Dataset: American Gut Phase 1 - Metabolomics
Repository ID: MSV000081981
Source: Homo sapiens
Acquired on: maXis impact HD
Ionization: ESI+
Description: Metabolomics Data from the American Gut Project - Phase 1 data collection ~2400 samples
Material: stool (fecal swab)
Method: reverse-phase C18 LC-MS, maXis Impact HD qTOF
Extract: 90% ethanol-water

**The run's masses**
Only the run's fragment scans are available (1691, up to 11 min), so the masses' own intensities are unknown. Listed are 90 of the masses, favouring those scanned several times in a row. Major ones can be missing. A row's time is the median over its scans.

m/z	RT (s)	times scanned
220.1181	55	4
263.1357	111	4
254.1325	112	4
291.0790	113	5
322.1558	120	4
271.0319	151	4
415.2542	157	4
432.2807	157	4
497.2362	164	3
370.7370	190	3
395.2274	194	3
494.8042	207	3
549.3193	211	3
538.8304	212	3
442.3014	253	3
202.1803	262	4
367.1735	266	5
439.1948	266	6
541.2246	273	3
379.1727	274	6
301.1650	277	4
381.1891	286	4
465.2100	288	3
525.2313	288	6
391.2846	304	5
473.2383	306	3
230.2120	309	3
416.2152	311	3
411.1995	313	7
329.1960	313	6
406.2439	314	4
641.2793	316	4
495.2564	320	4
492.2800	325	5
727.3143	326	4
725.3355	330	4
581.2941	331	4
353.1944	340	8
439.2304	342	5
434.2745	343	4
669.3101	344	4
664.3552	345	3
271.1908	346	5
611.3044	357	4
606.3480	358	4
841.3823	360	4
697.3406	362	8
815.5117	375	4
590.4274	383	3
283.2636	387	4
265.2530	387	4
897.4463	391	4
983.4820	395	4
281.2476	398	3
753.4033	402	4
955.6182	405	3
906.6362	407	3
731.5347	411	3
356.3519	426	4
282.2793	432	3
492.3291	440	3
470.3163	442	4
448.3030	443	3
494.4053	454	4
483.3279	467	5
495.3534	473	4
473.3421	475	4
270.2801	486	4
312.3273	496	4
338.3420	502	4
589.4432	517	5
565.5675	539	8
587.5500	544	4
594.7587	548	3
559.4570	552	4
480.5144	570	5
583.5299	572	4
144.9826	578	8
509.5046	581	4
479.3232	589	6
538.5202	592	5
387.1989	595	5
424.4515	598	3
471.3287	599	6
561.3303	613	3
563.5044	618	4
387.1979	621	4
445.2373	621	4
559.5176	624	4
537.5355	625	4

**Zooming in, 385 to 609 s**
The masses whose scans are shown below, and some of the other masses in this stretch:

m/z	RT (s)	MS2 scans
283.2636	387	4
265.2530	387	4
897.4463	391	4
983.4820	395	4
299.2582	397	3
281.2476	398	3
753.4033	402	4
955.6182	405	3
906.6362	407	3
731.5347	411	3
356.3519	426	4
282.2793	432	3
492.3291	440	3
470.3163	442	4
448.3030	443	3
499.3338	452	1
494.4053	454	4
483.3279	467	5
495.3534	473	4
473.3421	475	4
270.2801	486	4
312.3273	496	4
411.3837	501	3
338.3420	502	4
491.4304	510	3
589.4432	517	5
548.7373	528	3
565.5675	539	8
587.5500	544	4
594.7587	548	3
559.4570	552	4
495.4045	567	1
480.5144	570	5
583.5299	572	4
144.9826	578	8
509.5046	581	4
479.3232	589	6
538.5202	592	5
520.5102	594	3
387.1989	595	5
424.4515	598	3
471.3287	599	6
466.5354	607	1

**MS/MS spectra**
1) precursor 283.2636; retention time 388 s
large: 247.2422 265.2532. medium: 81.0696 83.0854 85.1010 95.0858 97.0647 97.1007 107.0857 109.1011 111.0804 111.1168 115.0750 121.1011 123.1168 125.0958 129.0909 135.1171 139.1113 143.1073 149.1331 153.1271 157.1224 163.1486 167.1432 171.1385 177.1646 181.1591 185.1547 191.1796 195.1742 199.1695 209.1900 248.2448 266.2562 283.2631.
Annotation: Ion formula C18H35O2+; adduct and structure open. Confidence 1.00.
Fragment ions: 81.0696 C6H9+; 83.0854 C6H11+; 85.1010 C6H13+; 95.0858 C7H11+; 97.0647 C6H9O+; 97.1007 C7H13+; 107.0857 C8H11+; 109.1011 C8H13+; 111.0804 C7H11O+; 111.1168 C8H15+; 115.0750 C6H11O2+; 121.1011 C9H13+; 123.1168 C9H15+; 125.0958 C8H13O+; 129.0909 C7H13O2+; 135.1171 C10H15+; 139.1113 C9H15O+; 143.1073 C8H15O2+; 149.1331 C11H17+; 153.1271 C10H17O+; 157.1224 C9H17O2+; 167.1432 C11H19O+; 171.1385 C10H19O2+; 181.1591 C12H21O+; 195.1742 C13H23O+; 199.1695 C12H23O2+; 209.1900 C14H25O+; 247.2422 C18H31+; 265.2532 C18H33O+; 283.2631 C18H35O2+ precursor

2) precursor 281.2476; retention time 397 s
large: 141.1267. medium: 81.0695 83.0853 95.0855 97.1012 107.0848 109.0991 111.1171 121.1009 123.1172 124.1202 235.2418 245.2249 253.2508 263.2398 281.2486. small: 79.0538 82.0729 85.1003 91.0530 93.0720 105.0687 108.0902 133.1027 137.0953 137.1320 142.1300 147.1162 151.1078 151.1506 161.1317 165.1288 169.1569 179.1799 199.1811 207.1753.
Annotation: Ion formula C18H33O2+; adduct and structure open. Confidence 1.00.
Fragment ions: 79.0538 C6H7+; 81.0695 C6H9+; 83.0853 C6H11+; 85.1003 C6H13+; 95.0855 C7H11+; 97.1012 C7H13+; 105.0687 C8H9+; 107.0848 C8H11+; 111.1171 C8H15+; 121.1009 C9H13+; 123.1172 C9H15+; 137.0953 C9H13O+; 137.1320 C10H17+; 141.1267 C9H17O+; 147.1162 C11H15+; 179.1799 C13H23+; 235.2418 C17H31+; 245.2249 C18H29+; 253.2508 C17H33O+; 281.2486 C18H33O2+ precursor

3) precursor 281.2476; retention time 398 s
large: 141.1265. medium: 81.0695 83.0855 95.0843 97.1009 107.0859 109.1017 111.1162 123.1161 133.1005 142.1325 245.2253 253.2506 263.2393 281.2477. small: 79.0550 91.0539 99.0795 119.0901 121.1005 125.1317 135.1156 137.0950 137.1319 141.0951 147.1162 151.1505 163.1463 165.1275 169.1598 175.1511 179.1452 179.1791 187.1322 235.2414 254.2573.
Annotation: Ion formula C18H33O2+; adduct and structure open. Confidence 1.00.
Fragment ions: 79.0550 C6H7+; 81.0695 C6H9+; 83.0855 C6H11+; 91.0539 C7H7+; 97.1009 C7H13+; 99.0795 C6H11O+; 107.0859 C8H11+; 109.1017 C8H13+; 111.1162 C8H15+; 121.1005 C9H13+; 123.1161 C9H15+; 125.1317 C9H17+; 137.0950 C9H13O+; 137.1319 C10H17+; 141.1265 C9H17O+; 147.1162 C11H15+; 165.1275 C11H17O+; 179.1791 C13H23+; 235.2414 C17H31+; 245.2253 C18H29+; 253.2506 C17H33O+; 281.2477 C18H33O2+ precursor

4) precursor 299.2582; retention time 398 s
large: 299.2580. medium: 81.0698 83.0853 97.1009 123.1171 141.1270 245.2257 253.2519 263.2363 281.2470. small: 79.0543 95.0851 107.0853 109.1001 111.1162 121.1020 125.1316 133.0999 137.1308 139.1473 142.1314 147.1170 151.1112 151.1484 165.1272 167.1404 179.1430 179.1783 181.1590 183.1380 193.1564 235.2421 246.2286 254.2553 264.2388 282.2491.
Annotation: Ion formula C18H35O3+; adduct and structure open. Confidence 1.00. Class: Fatty Acyls.
Fragment ions: 79.0543 C6H7+; 81.0698 C6H9+; 83.0853 C6H11+; 95.0851 C7H11+; 97.1009 C7H13+; 107.0853 C8H11+; 109.1001 C8H13+; 111.1162 C8H15+; 123.1171 C9H15+; 125.1316 C9H17+; 139.1473 C10H19+; 141.1270 C9H17O+; 147.1170 C11H15+; 151.1112 C10H15O+; 151.1484 C11H19+; 179.1783 C13H23+; 181.1590 C12H21O+; 183.1380 C11H19O2+; 235.2421 C17H31+; 245.2257 C18H29+; 253.2519 C17H33O+; 263.2363 C18H31O+; 281.2470 C18H33O2+; 299.2580 C18H35O3+ precursor

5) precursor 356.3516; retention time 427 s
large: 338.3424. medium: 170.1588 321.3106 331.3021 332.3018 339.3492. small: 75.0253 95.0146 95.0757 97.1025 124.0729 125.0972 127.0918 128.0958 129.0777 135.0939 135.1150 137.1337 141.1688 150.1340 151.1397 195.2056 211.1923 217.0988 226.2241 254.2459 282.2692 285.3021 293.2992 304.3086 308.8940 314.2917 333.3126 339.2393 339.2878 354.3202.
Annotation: Ion formula C22H46NO2+; adduct and structure open. Confidence 0.99.
Fragment ions: 254.2459 C16H32NO+; 338.3424 C22H44NO+

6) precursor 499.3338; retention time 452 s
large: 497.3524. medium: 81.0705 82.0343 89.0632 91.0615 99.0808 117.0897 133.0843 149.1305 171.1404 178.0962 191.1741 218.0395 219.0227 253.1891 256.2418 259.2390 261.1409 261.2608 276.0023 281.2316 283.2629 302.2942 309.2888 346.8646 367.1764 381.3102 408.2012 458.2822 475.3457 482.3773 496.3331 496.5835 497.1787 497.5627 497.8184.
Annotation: Small ions: 99.0808 C6H11O+, 81.0705 C6H9+.

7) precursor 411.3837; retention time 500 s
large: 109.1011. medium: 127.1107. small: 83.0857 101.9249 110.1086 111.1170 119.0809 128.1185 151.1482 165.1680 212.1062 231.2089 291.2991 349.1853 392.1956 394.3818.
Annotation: Ion formula C26H51O3+; adduct and structure open. Confidence 1.00. Class: Fatty Acyls.
Fragment ions: 83.0857 C6H11+; 109.1011 C8H13+; 127.1107 C8H15O+

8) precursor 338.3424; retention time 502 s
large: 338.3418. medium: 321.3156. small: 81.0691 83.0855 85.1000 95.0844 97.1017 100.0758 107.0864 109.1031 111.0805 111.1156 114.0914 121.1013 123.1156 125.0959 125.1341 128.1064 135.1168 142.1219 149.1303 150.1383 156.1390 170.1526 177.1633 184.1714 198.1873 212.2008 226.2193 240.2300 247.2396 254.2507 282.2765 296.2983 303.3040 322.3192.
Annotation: C22H44NO+; most likely C22H43NO as [M+H]+. No structure assigned. Confidence 0.97. Class: Fatty Acyls.
Fragment ions: 81.0691 C6H9+; 83.0855 C6H11+; 95.0844 C7H11+; 97.1017 C7H13+; 100.0758 C5H10NO+; 111.0805 C7H11O+; 111.1156 C8H15+; 114.0914 C6H12NO+; 121.1013 C9H13+; 125.0959 C8H13O+; 128.1064 C7H14NO+; 135.1168 C10H15+; 142.1219 C8H16NO+; 170.1526 C10H20NO+; 177.1633 C13H21+; 212.2008 C13H26NO+; 303.3040 C22H39+; 321.3156 C22H41O+; 338.3418 C22H44NO+ precursor

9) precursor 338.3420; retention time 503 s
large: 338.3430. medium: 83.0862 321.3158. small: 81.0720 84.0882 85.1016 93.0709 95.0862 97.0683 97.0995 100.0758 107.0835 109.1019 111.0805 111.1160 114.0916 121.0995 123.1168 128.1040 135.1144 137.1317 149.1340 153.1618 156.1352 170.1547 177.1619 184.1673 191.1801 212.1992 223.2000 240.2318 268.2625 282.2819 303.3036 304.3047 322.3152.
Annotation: C22H44NO+; most likely C22H43NO as [M+H]+. No structure assigned. Confidence 0.96. Class: Fatty Acyls.
Fragment ions: 83.0862 C6H11+; 85.1016 C6H13+; 95.0862 C7H11+; 100.0758 C5H10NO+; 109.1019 C8H13+; 111.0805 C7H11O+; 111.1160 C8H15+; 114.0916 C6H12NO+; 123.1168 C9H15+; 137.1317 C10H17+; 170.1547 C10H20NO+; 212.1992 C13H26NO+; 240.2318 C15H30NO+; 268.2625 C17H34NO+; 303.3036 C22H39+; 321.3158 C22H41O+; 338.3430 C22H44NO+ precursor

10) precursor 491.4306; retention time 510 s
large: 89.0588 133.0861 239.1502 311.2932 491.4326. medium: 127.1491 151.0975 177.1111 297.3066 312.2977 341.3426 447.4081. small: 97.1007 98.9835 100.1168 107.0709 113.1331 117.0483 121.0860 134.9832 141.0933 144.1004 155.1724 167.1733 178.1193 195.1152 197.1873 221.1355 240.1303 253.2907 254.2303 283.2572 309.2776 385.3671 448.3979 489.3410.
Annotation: C28H59O6+; most likely C28H58O6 as [M+H]+. No structure assigned. Confidence 0.91. Class: Organooxygen compounds.
Structure candidates for C28H58O6 [M+H]+, most likely first: 2-[2-[2-[2-(2-octadecoxyethoxy)ethoxy]ethoxy]ethoxy]ethanol, CCCCCCCCCCCCCCCCCCOCCOCCOCCOCCOCCO, p=46%; something else, p=54%
Fragment ions: 97.1007 C7H13+; 107.0709 C4H11O3+; 113.1331 C8H17+; 121.0860 C5H13O3+; 341.3426 C22H45O2+; 385.3671 C24H49O3+; 491.4326 C28H59O6+ precursor

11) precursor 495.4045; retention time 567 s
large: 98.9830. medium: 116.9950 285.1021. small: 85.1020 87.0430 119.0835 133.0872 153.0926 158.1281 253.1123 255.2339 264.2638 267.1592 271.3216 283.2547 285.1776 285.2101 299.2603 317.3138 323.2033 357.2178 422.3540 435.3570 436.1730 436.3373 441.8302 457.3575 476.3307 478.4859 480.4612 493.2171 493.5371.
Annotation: Small ions: 158.1281 C7H16N3O+, 87.0430 C4H7O2+, 85.1020 C6H13+.

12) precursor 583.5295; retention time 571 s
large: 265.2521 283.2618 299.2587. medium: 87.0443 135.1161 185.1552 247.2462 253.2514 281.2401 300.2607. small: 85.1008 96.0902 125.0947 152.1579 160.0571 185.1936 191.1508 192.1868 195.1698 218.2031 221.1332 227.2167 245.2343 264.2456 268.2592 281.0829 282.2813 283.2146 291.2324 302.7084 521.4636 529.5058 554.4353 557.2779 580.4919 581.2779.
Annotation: Ion formula C36H71O5+; adduct and structure open. Confidence 0.94.
Fragment ions: 85.1008 C6H13+; 87.0443 C4H7O2+; 135.1161 C10H15+; 253.2514 C17H33O+; 265.2521 C18H33O+; 283.2618 C18H35O2+; 291.2324 C19H31O2+; 299.2587 C18H35O3+

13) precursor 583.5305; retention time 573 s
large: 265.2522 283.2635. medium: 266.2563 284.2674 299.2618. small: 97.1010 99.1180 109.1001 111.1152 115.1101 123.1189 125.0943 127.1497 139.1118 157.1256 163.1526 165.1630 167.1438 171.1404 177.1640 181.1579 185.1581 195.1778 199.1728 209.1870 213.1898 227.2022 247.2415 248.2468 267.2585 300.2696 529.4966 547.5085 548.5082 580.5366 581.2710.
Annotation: C36H71O5+; most likely C36H70O5 as [M+H]+. No structure assigned. Confidence 0.96. Class: Fatty Acyls.
Structure candidates for C36H70O5 [M+H]+, most likely first: 12-(12-hydroxyoctadecanoyloxy)octadecanoic acid, CCCCCCC(O)CCCCCCCCCCC(=O)OC(CCCCCC)CCCCCCCCCCC(=O)O, p=13%; 12-(7-hydroxyoctadecanoyloxy)octadecanoic acid, CCCCCCCCCCCC(O)CCCCCC(=O)OC(CCCCCC)CCCCCCCCCCC(=O)O, p=6%; something else, p=81%
Fragment ions: 97.1010 C7H13+; 167.1438 C11H19O+; 247.2415 C18H31+; 265.2522 C18H33O+; 283.2635 C18H35O2+; 529.4966 C36H65O2+; 547.5085 C36H67O3+

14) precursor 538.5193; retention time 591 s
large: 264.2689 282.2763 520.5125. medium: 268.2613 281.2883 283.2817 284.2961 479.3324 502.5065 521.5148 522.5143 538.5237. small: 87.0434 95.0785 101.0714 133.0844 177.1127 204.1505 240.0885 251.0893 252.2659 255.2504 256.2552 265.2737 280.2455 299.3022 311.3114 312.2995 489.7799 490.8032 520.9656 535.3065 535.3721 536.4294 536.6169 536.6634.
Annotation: Cer 18:1;O2/16:0, C34H67NO3, [M+H]+; ceramide by its class-specific fragments. Double-bond positions are not determined.
Fragment ions: 87.0434 C4H7O2+; 264.2689 C18H34N+; 538.5237 C34H68NO3+ precursor

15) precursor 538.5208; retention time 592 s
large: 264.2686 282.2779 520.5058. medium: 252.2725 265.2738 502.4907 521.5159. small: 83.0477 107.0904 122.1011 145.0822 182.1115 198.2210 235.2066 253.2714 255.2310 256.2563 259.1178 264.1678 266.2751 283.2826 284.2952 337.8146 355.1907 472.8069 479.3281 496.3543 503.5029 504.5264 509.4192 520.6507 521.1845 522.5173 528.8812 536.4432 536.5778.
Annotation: ceramide; Cer 18:1;O2/16:0; C34H67NO3; [M+H]+. Double-bond positions are not determined.
Fragment ions: 255.2310 C16H31O2+; 264.2686 C18H34N+; 282.2779 C18H36NO+; 520.5058 C34H66NO2+

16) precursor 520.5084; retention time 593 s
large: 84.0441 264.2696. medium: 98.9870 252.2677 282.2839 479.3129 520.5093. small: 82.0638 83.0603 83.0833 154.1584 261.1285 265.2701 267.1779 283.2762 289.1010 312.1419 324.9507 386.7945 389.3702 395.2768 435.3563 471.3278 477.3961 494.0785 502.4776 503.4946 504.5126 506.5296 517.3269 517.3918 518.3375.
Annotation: Comes out with scan 14, and together they fit one molecule, C34H67NO3, as [M+H]+ there and [M+H-H2O]+ here. The ion is then C34H66NO2+.
Fragment ions: 84.0441 C4H6NO+; 252.2677 C17H34N+; 264.2696 C18H34N+; 520.5093 C34H66NO2+ precursor

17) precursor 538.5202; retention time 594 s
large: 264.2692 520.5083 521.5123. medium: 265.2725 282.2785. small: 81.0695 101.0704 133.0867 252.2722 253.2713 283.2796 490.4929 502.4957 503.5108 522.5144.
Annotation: The fragments point to ceramide: Cer 18:1;O2/16:0, C34H67NO3, [M+H]+.
Fragment ions: 264.2692 C18H34N+; 282.2785 C18H36NO+; 502.4957 C34H64NO+; 520.5083 C34H66NO2+

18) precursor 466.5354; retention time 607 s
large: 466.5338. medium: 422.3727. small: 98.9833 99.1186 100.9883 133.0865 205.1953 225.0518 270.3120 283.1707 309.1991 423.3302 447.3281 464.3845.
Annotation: Best ion formula, uncertain: C32H68N+. This scan alone may not settle the call.

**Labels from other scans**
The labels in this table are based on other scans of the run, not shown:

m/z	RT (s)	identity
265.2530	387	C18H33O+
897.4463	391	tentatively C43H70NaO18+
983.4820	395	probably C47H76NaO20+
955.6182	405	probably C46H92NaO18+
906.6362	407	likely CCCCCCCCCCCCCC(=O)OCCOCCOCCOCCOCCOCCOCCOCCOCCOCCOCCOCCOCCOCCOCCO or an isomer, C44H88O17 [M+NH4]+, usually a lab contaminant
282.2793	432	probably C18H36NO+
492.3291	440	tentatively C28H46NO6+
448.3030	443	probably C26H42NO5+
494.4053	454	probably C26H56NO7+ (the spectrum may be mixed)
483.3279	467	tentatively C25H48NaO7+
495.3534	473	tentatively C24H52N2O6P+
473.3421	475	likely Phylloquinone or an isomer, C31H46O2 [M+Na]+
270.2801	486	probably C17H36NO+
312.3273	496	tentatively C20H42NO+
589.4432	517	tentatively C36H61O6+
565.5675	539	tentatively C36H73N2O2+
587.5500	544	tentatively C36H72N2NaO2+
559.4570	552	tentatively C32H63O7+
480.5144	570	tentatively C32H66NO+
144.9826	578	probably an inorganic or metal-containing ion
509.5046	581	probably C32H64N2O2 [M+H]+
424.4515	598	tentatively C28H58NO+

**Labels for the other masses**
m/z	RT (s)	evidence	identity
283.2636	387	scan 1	C18H35O2+
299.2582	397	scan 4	C18H35O3+
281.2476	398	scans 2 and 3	C18H33O2+
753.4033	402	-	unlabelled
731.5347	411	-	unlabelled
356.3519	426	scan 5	C22H46NO2+
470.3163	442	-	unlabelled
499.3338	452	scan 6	unlabelled
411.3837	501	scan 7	C26H51O3+
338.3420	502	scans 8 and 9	probably C22H43NO [M+H]+
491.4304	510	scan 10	probably C28H58O6 [M+H]+
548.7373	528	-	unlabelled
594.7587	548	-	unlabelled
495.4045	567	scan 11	unlabelled
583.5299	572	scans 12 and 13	probably C36H70O5 [M+H]+
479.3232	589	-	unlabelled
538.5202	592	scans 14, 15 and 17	Cer 18:1;O2/16:0, C34H67NO3 [M+H]+
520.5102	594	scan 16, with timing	probably [M+H-H2O]+ of the molecule that gives 538.5202 (Cer 18:1;O2/16:0)
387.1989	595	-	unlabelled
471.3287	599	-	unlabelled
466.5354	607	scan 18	tentatively C32H68N+

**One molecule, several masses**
- At 592 s, 2 masses probably come from one molecule, Cer 18:1;O2/16:0 (C34H67NO3): 538.5202 [M+H]+ and 520.5102 [M+H-H2O]+.